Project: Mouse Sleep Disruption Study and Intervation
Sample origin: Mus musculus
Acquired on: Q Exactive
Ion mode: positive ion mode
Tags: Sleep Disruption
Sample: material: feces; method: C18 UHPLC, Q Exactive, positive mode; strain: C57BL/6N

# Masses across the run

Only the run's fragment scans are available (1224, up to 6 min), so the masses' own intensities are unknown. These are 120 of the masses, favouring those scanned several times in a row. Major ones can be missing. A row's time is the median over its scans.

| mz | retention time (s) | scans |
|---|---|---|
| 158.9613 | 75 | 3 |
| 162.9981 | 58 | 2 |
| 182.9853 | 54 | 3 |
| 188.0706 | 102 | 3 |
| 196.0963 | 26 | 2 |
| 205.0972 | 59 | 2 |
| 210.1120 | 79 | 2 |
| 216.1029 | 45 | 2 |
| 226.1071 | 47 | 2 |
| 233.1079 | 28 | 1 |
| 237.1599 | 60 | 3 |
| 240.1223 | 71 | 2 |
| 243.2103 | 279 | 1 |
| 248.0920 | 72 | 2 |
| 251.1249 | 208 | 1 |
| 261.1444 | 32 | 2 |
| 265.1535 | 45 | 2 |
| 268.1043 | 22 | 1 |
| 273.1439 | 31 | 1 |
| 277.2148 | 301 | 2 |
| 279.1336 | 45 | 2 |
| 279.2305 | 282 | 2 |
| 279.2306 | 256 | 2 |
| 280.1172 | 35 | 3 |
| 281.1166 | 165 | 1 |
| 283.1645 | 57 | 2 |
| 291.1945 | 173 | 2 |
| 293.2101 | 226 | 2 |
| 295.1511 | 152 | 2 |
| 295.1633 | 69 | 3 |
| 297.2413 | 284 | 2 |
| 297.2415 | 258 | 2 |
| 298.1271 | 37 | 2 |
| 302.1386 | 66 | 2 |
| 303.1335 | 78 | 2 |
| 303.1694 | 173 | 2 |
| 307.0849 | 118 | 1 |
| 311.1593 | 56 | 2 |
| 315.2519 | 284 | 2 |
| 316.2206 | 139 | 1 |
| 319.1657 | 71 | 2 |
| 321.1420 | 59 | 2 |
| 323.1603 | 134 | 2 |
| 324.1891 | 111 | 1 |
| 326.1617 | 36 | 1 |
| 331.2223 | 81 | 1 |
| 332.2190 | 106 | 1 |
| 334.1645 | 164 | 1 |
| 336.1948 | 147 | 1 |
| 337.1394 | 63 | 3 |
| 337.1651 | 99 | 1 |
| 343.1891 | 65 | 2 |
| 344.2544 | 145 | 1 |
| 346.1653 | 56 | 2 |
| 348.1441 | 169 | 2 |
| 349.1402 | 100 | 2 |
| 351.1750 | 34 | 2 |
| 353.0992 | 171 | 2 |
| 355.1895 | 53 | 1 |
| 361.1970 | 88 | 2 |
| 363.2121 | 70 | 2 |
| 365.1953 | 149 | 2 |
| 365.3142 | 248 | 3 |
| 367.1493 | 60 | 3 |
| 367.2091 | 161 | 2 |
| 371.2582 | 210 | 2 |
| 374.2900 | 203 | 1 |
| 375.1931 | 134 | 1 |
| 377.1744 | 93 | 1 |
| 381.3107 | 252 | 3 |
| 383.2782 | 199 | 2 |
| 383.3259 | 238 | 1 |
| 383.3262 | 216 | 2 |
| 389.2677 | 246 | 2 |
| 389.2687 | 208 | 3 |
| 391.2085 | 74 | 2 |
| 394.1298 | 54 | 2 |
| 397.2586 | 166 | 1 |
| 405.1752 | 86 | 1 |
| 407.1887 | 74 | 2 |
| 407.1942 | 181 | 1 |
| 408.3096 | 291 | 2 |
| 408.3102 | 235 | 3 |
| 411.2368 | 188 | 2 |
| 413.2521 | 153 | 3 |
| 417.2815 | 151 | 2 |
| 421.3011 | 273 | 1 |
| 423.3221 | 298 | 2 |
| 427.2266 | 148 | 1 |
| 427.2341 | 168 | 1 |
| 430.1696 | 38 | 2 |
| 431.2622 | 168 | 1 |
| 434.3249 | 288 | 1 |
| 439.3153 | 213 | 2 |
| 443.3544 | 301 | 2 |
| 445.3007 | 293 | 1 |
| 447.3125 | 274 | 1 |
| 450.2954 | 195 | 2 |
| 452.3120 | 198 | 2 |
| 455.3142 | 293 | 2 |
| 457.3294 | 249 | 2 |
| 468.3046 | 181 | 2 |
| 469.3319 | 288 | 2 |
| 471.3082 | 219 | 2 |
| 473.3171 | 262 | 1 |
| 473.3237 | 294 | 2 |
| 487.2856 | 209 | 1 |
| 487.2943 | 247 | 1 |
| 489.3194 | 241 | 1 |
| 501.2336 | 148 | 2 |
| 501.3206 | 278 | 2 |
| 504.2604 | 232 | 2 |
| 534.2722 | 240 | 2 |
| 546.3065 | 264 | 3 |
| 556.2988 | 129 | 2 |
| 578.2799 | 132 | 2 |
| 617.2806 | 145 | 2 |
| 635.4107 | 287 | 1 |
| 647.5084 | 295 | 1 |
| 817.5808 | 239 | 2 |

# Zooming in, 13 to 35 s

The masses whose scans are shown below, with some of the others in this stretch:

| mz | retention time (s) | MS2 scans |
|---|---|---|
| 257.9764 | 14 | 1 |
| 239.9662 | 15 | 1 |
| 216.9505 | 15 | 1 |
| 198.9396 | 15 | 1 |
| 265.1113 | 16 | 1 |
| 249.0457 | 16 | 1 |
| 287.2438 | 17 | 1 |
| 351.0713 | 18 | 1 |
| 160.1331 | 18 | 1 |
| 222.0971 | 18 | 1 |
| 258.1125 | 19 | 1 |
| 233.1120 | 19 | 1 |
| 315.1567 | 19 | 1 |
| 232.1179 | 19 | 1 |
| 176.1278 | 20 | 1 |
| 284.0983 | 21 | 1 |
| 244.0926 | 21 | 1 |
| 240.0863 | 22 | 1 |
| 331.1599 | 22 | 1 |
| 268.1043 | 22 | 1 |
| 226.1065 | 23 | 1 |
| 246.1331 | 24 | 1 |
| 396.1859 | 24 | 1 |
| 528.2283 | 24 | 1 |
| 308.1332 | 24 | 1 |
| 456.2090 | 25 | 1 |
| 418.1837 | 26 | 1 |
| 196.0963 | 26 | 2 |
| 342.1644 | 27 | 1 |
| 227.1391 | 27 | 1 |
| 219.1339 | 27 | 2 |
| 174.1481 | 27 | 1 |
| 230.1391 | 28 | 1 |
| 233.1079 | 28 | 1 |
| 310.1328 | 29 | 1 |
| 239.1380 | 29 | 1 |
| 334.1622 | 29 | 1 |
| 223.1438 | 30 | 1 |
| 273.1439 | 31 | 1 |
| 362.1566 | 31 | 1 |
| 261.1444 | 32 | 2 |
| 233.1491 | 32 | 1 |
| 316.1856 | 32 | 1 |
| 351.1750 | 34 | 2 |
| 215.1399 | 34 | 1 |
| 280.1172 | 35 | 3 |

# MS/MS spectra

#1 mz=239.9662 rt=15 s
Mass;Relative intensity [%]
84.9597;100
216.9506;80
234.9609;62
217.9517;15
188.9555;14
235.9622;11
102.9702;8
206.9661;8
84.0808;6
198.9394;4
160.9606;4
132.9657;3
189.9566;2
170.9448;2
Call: Reads as inorganic or metal-containing ion. Estimated probability 0.80.

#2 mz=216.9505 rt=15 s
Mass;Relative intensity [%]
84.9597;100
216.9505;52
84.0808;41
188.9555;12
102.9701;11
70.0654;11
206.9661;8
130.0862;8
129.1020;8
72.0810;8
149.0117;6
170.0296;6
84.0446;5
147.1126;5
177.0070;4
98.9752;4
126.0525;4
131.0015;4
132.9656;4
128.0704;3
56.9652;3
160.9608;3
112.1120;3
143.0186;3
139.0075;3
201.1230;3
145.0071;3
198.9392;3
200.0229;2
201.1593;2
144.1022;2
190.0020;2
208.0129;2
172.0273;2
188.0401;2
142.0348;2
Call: Neutral losses: CO to 188.9555.

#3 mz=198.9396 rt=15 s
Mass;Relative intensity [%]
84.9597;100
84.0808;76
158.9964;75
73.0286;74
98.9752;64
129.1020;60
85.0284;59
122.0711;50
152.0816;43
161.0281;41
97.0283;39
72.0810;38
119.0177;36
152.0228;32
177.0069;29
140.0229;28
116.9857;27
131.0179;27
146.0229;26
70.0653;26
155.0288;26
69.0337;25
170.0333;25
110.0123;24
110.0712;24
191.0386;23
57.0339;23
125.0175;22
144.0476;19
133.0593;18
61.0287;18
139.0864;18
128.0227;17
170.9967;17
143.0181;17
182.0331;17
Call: No confident match or formula.

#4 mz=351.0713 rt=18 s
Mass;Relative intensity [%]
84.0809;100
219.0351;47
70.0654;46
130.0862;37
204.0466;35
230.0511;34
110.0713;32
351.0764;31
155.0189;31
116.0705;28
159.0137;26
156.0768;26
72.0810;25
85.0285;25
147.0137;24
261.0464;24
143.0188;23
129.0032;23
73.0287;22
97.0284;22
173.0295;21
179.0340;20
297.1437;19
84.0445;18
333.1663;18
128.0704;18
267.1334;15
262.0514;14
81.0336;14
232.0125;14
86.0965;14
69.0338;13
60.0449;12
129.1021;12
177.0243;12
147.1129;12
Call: Small ions: 116.0705 C5H10NO2+, 86.0965 C5H12N+, 85.0285 C4H5O2+, 84.0809 C5H10N+, 84.0445 C4H6NO+, 73.0287 C3H5O2+, 72.0810 C4H10N+, 70.0654 C4H8N+, 60.0449 C2H6NO+. Possible markers: 84.0809 (lysine or pipecolate immonium), 84.0445 (glutamate or glutamine fragment), 70.0654 (proline immonium).

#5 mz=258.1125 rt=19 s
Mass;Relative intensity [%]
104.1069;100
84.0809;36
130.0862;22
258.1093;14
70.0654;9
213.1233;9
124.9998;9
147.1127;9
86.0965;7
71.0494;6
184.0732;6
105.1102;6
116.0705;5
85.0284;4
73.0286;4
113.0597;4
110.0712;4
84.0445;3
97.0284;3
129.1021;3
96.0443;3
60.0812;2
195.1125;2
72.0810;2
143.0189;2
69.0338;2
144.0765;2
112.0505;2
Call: Candidate ion formulas, none certain: C15H16NO3+ 0.85. Top candidate: [M+H]+ of C15H15NO3. If C15H16NO3+: fragments: 116.0705 C5H10NO2+, 113.0597 C6H9O2+, 85.0284 C4H5O2+, 84.0809 C5H10N+, 73.0286 C3H5O2+, 71.0494 C4H7O+, 70.0654 C4H8N+.

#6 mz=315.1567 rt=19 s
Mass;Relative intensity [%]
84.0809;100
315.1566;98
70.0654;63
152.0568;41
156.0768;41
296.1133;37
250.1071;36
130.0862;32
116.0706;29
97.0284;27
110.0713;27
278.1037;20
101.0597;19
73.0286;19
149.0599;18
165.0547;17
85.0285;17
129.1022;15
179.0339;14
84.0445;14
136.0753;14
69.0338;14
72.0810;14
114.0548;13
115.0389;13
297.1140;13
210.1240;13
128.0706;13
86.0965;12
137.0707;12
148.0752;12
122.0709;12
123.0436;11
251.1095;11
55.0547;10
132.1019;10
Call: Small ions: 116.0706 C5H10NO2+, 115.0389 C5H7O3+, 114.0548 C5H8NO2+, 86.0965 C5H12N+, 85.0285 C4H5O2+, 84.0809 C5H10N+, 84.0445 C4H6NO+, 73.0286 C3H5O2+, 72.0810 C4H10N+, 70.0654 C4H8N+, 55.0547 C4H7+. Possible markers: 84.0809 (lysine or pipecolate immonium), 70.0654 (proline immonium).

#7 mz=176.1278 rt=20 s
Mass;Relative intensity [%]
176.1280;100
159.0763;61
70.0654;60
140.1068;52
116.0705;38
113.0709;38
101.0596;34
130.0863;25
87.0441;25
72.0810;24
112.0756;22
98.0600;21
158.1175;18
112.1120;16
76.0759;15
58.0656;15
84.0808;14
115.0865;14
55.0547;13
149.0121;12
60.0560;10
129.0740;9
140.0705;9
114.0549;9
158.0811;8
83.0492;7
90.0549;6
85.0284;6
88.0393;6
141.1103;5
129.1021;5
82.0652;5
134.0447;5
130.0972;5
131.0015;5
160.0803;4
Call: C8H18NO3+; most likely C8H17NO3 as [M+H]+. No structure assigned. Estimated probability 0.98.
Ranked candidates for C8H17NO3 [M+H]+:
  5-(2-hydroxypropylamino)pentanoic acid, CC(O)CNCCCCC(=O)O: 0.24
  5-(3-hydroxypropylamino)pentanoic acid, O=C(O)CCCCNCCCO: 0.04
  other: 0.72
Fragment ions:
  176.1280 C8H18NO3+ precursor
  158.1175 C8H16NO2+ (H2O lost)
  140.1068 C8H14NO+ (2 H2O lost)
  116.0705 C5H10NO2+ (C3H8O lost)
  114.0549 C5H8NO2+
  112.1120 C7H14N+ (CH2O2 + H2O lost)
  112.0756 C6H10NO+
  101.0596 C5H9O2+ (C3H9NO lost)
  98.0600 C5H8NO+
  90.0549 C3H8NO2+ (C5H10O lost)
  88.0393 C3H6NO2+ (C5H12O lost)
  87.0441 C4H7O2+ (C4H11NO lost)
  85.0284 C4H5O2+
  84.0808 C5H10N+ (C3H8O3 lost)
  83.0492 C5H7O+
  82.0652 C5H8N+
  76.0759 C3H10NO+ (C5H8O2 lost)
  72.0810 C4H10N+ (C4H8O3 lost)
  70.0654 C4H8N+ (C4H10O3 lost)
  58.0656 C3H8N+ (C5H10O3 lost)
  55.0547 C4H7+ (C4H11NO3 lost)

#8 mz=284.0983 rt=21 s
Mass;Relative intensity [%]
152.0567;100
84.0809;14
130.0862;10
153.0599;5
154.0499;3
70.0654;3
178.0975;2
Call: [M+H]+ of C10H13N5O5; best candidate, uncertain: Guanosine, Nc1nc2c(ncn2C2OC(CO)C(O)C2O)c(=O)[nH]1. Estimated probability 0.64. Class: Purine nucleosides.
Ranked candidates for C10H13N5O5 [M+H]+:
  Guanosine, Nc1nc2c(ncn2C2OC(CO)C(O)C2O)c(=O)[nH]1: 0.64
  other: 0.36
Fragment ions:
  152.0567 C5H6N5O+ (C5H8O4 lost)
  84.0809 C5H10N+

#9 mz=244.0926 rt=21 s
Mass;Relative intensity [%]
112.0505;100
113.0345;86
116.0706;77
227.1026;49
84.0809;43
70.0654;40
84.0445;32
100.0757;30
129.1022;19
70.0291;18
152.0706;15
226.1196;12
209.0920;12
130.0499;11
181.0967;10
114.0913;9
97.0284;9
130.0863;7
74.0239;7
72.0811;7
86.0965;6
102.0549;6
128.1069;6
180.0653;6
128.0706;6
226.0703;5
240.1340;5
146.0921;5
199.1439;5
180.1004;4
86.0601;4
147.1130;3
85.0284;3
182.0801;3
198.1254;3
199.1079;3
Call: C9H14N3O5+; most likely C9H13N3O5 as [M+H]+. No structure assigned. Estimated probability 0.85.
Fragment ions:
  152.0706 C8H10NO2+ (CH4N2O3 lost)
  146.0921 C5H12N3O2+ (C4H2O3 lost)
  130.0499 C5H8NO3+ (C4H6N2O2 lost)
  129.1022 C6H13N2O+ (C3HNO4 lost)
  128.1069 C7H14NO+ (C2N2O4 lost)
  128.0706 C6H10NO2+ (C3H4N2O3 lost)
  116.0706 C5H10NO2+ (C4H4N2O3 lost)
  114.0913 C6H12NO+ (C3H2N2O4 lost)
  113.0345 C4H5N2O2+ (C5H9NO3 lost)
  112.0505 C4H6N3O+ (C5H8O4 lost)
  102.0549 C4H8NO2+ (C5H6N2O3 lost)
  100.0757 C5H10NO+ (C4H4N2O4 lost)
  97.0284 C5H5O2+ (C4H9N3O3 lost)
  86.0965 C5H12N+ (C4H2N2O5 lost)
  84.0809 C5H10N+ (C4H4N2O5 lost)
  84.0445 C4H6NO+ (C5H8N2O4 lost)
  74.0239 C2H4NO2+ (C7H10N2O3 lost)
  72.0811 C4H10N+ (C5H4N2O5 lost)
  70.0654 C4H8N+ (C5H6N2O5 lost)
  70.0291 C3H4NO+ (C6H10N2O4 lost)

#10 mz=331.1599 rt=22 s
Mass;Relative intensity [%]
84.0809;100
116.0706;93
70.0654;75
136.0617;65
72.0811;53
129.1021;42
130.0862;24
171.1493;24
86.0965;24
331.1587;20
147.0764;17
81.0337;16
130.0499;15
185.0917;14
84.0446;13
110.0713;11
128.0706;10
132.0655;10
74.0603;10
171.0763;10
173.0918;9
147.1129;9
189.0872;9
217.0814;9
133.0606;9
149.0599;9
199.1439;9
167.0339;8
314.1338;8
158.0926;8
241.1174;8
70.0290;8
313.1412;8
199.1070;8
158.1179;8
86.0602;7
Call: C13H23N4O6+; most likely C13H22N4O6 as [M+H]+. No structure assigned. Estimated probability 0.80.
Fragment ions:
  331.1587 C13H23N4O6+ precursor
  314.1338 C13H20N3O6+ (NH3 lost)
  241.1174 C11H17N2O4+ (C2H6N2O2 lost)
  217.0814 C8H13N2O5+ (C5H10N2O lost)
  199.1439 C10H19N2O2+ (C3H4N2O4 lost)
  199.1070 C9H15N2O3+ (C4H8N2O3 lost)
  189.0872 C7H13N2O4+ (C6H10N2O2 lost)
  185.0917 C8H13N2O3+ (C5H10N2O3 lost)
  173.0918 C7H13N2O3+ (C6H10N2O3 lost)
  171.1493 C9H19N2O+ (C4H4N2O5 lost)
  171.0763 C7H11N2O3+ (C6H12N2O3 lost)
  158.1179 C8H16NO2+ (C5H7N3O4 lost)
  158.0926 C6H12N3O2+ (C7H11NO4 lost)
  149.0599 C9H9O2+ (C4H14N4O4 lost)
  147.1129 C6H15N2O2+ (C7H8N2O4 lost)
  147.0764 C5H11N2O3+ (C8H12N2O3 lost)
  133.0606 C4H9N2O3+ (C9H14N2O3 lost)
  132.0655 C5H10NO3+ (C8H13N3O3 lost)
  130.0499 C5H8NO3+
  129.1021 C6H13N2O+
  128.0706 C6H10NO2+
  116.0706 C5H10NO2+
  110.0713 C5H8N3+
  86.0965 C5H12N+
  86.0602 C4H8NO+
  84.0809 C5H10N+
  84.0446 C4H6NO+
  81.0337 C5H5O+
  74.0603 C3H8NO+
  72.0811 C4H10N+
  70.0654 C4H8N+
  70.0290 C3H4NO+

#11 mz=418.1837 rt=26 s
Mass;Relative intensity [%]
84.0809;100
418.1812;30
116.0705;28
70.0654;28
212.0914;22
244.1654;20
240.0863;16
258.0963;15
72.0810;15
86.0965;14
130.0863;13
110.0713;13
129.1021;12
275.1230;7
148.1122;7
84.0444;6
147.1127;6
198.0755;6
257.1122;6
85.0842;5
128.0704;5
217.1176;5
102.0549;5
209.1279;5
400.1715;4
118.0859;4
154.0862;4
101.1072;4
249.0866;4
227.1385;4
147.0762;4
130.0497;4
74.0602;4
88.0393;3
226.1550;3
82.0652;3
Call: C17H28N3O9+; most likely C17H27N3O9 as [M+H]+. No structure assigned. Estimated probability 0.93. Class: Carboxylic acids and derivatives.
Fragment ions:
  418.1812 C17H28N3O9+ precursor
  400.1715 C17H26N3O8+ (H2O lost)
  275.1230 C11H19N2O6+ (C6H9NO3 lost)
  258.0963 C11H16NO6+ (C6H12N2O3 lost)
  257.1122 C11H17N2O5+ (C6H11NO4 lost)
  244.1654 C11H22N3O3+ (C6H6O6 lost)
  240.0863 C11H14NO5+ (C6H14N2O4 lost)
  217.1176 C9H17N2O4+
  212.0914 C10H14NO4+
  209.1279 C11H17N2O2+
  198.0755 C9H12NO4+
  154.0862 C8H12NO2+
  148.1122 C10H14N+
  147.1127 C6H15N2O2+
  129.1021 C6H13N2O+
  128.0704 C6H10NO2+
  118.0859 C5H12NO2+
  116.0705 C5H10NO2+
  110.0713 C5H8N3+
  102.0549 C4H8NO2+
  101.1072 C5H13N2+
  86.0965 C5H12N+
  84.0809 C5H10N+
  84.0444 C4H6NO+
  72.0810 C4H10N+
  70.0654 C4H8N+

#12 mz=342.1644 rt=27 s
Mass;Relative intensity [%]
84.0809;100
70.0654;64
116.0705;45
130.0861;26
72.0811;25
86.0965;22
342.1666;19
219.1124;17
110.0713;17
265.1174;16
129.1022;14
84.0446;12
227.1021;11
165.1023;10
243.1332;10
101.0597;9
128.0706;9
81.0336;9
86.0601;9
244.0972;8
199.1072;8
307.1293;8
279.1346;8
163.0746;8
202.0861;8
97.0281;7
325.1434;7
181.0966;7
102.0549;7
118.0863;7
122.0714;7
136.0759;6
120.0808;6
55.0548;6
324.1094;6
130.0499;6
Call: Small ions: 130.0499 C5H8NO3+, 120.0808 C8H10N+, 118.0863 C5H12NO2+, 116.0705 C5H10NO2+, 102.0549 C4H8NO2+, 86.0965 C5H12N+, 86.0601 C4H8NO+, 84.0809 C5H10N+, 84.0446 C4H6NO+, 72.0811 C4H10N+, 70.0654 C4H8N+, 55.0548 C4H7+. Possible markers: 86.0965 (leucine or isoleucine immonium), 84.0809 (lysine or pipecolate immonium), 70.0654 (proline immonium). Candidate ion formulas, none certain: C15H24N3O6+ 0.16.

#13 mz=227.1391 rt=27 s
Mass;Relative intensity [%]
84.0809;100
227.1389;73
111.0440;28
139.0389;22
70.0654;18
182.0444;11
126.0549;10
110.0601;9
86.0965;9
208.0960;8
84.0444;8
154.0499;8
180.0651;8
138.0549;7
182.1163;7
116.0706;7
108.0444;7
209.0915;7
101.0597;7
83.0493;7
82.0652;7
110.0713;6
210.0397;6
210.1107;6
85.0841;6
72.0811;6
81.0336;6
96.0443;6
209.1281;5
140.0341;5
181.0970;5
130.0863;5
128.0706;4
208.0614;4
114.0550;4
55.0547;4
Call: C11H19N2O3+; most likely C11H18N2O3 as [M+H]+. No structure assigned. Estimated probability 0.91. Class: Carboxylic acids and derivatives.
Ranked candidates for C11H18N2O3 [M+H]+:
  1-(piperidine-2-carbonyl)pyrrolidine-2-carboxylic acid, O=C(O)C1CCCN1C(=O)C1CCCCN1: 0.16
  NC1(C(=O)N2CCCC2C(=O)O)CCCC1: 0.03
  other: 0.81
Fragment ions:
  227.1389 C11H19N2O3+ precursor
  210.1107 C11H16NO3+ (NH3 lost)
  209.1281 C11H17N2O2+ (H2O lost)
  182.1163 C10H16NO2+ (CH3NO lost)
  181.0970 C9H13N2O2+ (C2H6O lost)
  154.0499 C7H8NO3+ (C4H11N lost)
  140.0341 C6H6NO3+ (C5H13N lost)
  139.0389 C7H7O3+ (C4H12N2 lost)
  138.0549 C7H8NO2+ (C4H11NO lost)
  128.0706 C6H10NO2+ (C5H9NO lost)
  126.0549 C6H8NO2+ (C5H11NO lost)
  116.0706 C5H10NO2+ (C6H9NO lost)
  114.0550 C5H8NO2+ (C6H11NO lost)
  111.0440 C6H7O2+ (C5H12N2O lost)
  110.0601 C6H8NO+ (C5H11NO2 lost)
  108.0444 C6H6NO+ (C5H13NO2 lost)
  101.0597 C5H9O2+ (C6H10N2O lost)
  96.0443 C5H6NO+ (C6H13NO2 lost)
  86.0965 C5H12N+ (C6H7NO3 lost)
  84.0809 C5H10N+ (C6H9NO3 lost)
  84.0444 C4H6NO+ (C7H13NO2 lost)
  83.0493 C5H7O+ (C6H12N2O2 lost)
  82.0652 C5H8N+ (C6H11NO3 lost)
  81.0336 C5H5O+ (C6H14N2O2 lost)
  72.0811 C4H10N+ (C7H9NO3 lost)
  70.0654 C4H8N+ (C7H11NO3 lost)

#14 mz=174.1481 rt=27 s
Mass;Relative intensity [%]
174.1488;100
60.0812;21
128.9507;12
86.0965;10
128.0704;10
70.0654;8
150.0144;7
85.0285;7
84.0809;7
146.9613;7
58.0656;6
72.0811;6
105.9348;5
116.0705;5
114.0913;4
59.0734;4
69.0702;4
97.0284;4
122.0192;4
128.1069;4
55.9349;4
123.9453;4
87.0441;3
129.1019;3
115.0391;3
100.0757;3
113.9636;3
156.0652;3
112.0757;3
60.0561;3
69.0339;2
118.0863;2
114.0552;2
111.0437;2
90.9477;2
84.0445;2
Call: Composition C9H20NO2+; not identified further. Estimated probability 1.00.
Fragment ions:
  174.1488 C9H20NO2+ precursor
  128.1069 C7H14NO+ (C2H6O lost)
  118.0863 C5H12NO2+ (C4H8 lost)
  116.0705 C5H10NO2+ (C4H10 lost)
  114.0913 C6H12NO+ (C3H8O lost)
  112.0757 C6H10NO+
  100.0757 C5H10NO+ (C4H10O lost)
  87.0441 C4H7O2+ (C5H13N lost)
  86.0965 C5H12N+ (C4H8O2 lost)
  85.0285 C4H5O2+
  84.0809 C5H10N+ (C4H10O2 lost)
  84.0445 C4H6NO+
  72.0811 C4H10N+ (C5H10O2 lost)
  70.0654 C4H8N+ (C5H12O2 lost)
  69.0702 C5H9+ (C4H11NO2 lost)
  69.0339 C4H5O+
  60.0812 C3H10N+ (C6H10O2 lost)
  58.0656 C3H8N+ (C6H12O2 lost)

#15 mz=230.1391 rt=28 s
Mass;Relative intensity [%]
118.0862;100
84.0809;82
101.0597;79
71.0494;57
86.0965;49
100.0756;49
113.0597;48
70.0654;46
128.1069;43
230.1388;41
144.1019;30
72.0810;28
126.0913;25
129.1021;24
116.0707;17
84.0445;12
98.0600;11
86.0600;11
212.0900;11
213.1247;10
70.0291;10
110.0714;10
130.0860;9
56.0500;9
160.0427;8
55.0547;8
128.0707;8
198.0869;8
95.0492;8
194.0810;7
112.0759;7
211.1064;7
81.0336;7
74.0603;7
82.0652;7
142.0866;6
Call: C11H20NO4+; most likely C11H19NO4 as [M+H]+. No structure assigned. Estimated probability 0.89.
Ranked candidates for C11H19NO4 [M+H]+:
  3-methyl-2-(5-oxohexanoylamino)butanoic acid, CC(=O)CCCC(=O)NC(C(=O)O)C(C)C: 0.26
  CCCC(=O)CC(=O)NC(C(=O)O)C(C)C (in silico): 0.04
  other: 0.70
Fragment ions:
  230.1388 C11H20NO4+ precursor
  144.1019 C7H14NO2+ (C4H6O2 lost)
  142.0866 C7H12NO2+ (C4H8O2 lost)
  128.1069 C7H14NO+ (C4H6O3 lost)
  128.0707 C6H10NO2+ (C5H10O2 lost)
  126.0913 C7H12NO+ (C4H8O3 lost)
  118.0862 C5H12NO2+ (C6H8O2 lost)
  116.0707 C5H10NO2+ (C6H10O2 lost)
  113.0597 C6H9O2+ (C5H11NO2 lost)
  112.0759 C6H10NO+ (C5H10O3 lost)
  101.0597 C5H9O2+ (C6H11NO2 lost)
  100.0756 C5H10NO+ (C6H10O3 lost)
  98.0600 C5H8NO+ (C6H12O3 lost)
  95.0492 C6H7O+ (C5H13NO3 lost)
  86.0965 C5H12N+ (C6H8O4 lost)
  86.0600 C4H8NO+ (C7H12O3 lost)
  84.0809 C5H10N+ (C6H10O4 lost)
  84.0445 C4H6NO+ (C7H14O3 lost)
  82.0652 C5H8N+ (C6H12O4 lost)
  81.0336 C5H5O+ (C6H15NO3 lost)
  74.0603 C3H8NO+ (C8H12O3 lost)
  72.0810 C4H10N+ (C7H10O4 lost)
  71.0494 C4H7O+ (C7H13NO3 lost)
  70.0654 C4H8N+ (C7H12O4 lost)
  70.0291 C3H4NO+ (C8H16O3 lost)
  56.0500 C3H6N+ (C8H14O4 lost)
  55.0547 C4H7+ (C7H13NO4 lost)

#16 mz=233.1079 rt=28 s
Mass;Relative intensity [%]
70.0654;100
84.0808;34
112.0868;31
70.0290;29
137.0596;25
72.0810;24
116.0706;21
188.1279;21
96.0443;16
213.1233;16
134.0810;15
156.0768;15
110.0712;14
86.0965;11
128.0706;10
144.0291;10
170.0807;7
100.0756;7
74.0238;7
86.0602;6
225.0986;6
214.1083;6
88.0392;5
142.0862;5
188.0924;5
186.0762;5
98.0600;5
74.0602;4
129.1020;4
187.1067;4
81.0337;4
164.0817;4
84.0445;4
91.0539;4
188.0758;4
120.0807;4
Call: Small ions: 116.0706 C5H10NO2+, 88.0392 C3H6NO2+, 86.0965 C5H12N+, 86.0602 C4H8NO+, 84.0808 C5H10N+, 74.0238 C2H4NO2+, 72.0810 C4H10N+, 70.0654 C4H8N+, 70.0290 C3H4NO+. Possible markers: 84.0808 (lysine or pipecolate immonium), 70.0654 (proline immonium).

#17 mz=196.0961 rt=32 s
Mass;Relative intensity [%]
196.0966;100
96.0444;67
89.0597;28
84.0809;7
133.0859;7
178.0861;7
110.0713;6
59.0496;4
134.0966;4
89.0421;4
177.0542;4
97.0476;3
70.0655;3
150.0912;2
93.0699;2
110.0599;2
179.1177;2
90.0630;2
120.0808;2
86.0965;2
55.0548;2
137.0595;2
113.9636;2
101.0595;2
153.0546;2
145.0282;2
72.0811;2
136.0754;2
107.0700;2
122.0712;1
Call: Composition C10H14NO3+; not identified further. Estimated probability 0.92.
Fragment ions:
  196.0966 C10H14NO3+ precursor
  178.0861 C10H12NO2+ (H2O lost)
  134.0966 C9H12N+ (CH2O3 lost)
  96.0444 C5H6NO+ (C5H8O2 lost)
  89.0597 C4H9O2+ (C6H5NO lost)
  84.0809 C5H10N+ (C5H4O3 lost)
  70.0655 C4H8N+ (C6H6O3 lost)
  59.0496 C3H7O+ (C7H7NO2 lost)

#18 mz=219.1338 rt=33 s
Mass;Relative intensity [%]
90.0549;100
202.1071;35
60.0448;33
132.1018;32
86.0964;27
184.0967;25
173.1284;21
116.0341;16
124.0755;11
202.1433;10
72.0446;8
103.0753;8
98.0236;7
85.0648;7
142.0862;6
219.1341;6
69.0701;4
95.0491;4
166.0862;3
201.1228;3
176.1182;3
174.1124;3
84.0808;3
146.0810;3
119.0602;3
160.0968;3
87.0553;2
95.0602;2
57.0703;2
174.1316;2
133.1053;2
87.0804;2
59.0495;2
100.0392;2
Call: C9H19N2O4+; most likely C9H18N2O4 as [M+H]+. No structure assigned. Estimated probability 0.96. Class: Carboxylic acids and derivatives.
Ranked candidates for C9H18N2O4 [M+H]+:
  Pantothenamide, CC(C)(CO)C(O)C(=O)NCCC(N)=O: 0.47
  CC(C)(CN)C(O)C(=O)NCCC(=O)O: 0.04
  other: 0.49
Fragment ions:
  219.1341 C9H19N2O4+ precursor
  202.1071 C9H16NO4+ (NH3 lost)
  184.0967 C9H14NO3+ (H2O + NH3 lost)
  173.1284 C8H17N2O2+ (CH2O2 lost)
  142.0862 C7H12NO2+ (C2H7NO2 lost)
  132.1018 C6H14NO2+ (C3H5NO2 lost)
  124.0755 C7H10NO+
  116.0341 C4H6NO3+ (C5H13NO lost)
  103.0753 C5H11O2+ (C4H8N2O2 lost)
  98.0236 C4H4NO2+
  90.0549 C3H8NO2+ (C6H11NO2 lost)
  86.0964 C5H12N+ (C4H7NO4 lost)
  85.0648 C5H9O+ (C4H10N2O3 lost)
  72.0446 C3H6NO+ (C6H13NO3 lost)
  60.0448 C2H6NO+ (C7H13NO3 lost)

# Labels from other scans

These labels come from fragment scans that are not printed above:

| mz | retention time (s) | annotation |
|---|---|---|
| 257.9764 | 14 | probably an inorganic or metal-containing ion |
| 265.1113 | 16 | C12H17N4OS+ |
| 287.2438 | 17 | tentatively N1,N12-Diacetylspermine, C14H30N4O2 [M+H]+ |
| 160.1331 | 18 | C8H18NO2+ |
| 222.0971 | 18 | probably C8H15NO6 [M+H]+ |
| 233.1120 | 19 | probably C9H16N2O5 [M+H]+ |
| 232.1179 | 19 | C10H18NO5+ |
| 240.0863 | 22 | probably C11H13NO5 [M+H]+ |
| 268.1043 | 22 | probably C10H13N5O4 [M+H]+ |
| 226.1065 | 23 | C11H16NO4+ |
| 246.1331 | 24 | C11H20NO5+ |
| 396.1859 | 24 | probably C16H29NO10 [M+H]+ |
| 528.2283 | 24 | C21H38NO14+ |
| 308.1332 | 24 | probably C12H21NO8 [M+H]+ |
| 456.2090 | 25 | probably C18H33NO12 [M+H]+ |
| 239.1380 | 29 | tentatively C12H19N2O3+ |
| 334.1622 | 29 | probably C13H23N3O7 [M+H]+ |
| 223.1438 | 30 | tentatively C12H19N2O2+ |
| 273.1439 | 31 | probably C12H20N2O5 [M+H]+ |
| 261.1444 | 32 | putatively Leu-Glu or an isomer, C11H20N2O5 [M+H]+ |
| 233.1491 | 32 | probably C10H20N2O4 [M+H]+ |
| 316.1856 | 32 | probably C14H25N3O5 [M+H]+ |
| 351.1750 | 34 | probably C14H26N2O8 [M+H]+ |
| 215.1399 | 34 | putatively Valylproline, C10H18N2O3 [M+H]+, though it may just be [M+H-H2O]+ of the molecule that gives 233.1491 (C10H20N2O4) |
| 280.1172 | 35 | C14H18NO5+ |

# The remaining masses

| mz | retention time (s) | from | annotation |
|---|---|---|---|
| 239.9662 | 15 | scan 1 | probably an inorganic or metal-containing ion |
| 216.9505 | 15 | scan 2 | unknown |
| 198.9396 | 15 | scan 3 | unknown |
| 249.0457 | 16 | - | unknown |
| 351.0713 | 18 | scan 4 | unknown |
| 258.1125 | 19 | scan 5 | unknown |
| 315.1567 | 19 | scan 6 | unknown |
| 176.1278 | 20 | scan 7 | probably C8H17NO3 [M+H]+ |
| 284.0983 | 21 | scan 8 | tentatively Guanosine, C10H13N5O5 [M+H]+ |
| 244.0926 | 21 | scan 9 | probably C9H13N3O5 [M+H]+ |
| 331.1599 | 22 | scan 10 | probably C13H22N4O6 [M+H]+ |
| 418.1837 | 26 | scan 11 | probably C17H27N3O9 [M+H]+ |
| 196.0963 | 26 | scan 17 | C10H14NO3+ |
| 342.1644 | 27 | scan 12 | unknown |
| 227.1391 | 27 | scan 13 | probably C11H18N2O3 [M+H]+ |
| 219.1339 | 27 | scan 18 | probably C9H18N2O4 [M+H]+ |
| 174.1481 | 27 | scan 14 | C9H20NO2+ |
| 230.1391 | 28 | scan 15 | probably C11H19NO4 [M+H]+ |
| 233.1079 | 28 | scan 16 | unknown |
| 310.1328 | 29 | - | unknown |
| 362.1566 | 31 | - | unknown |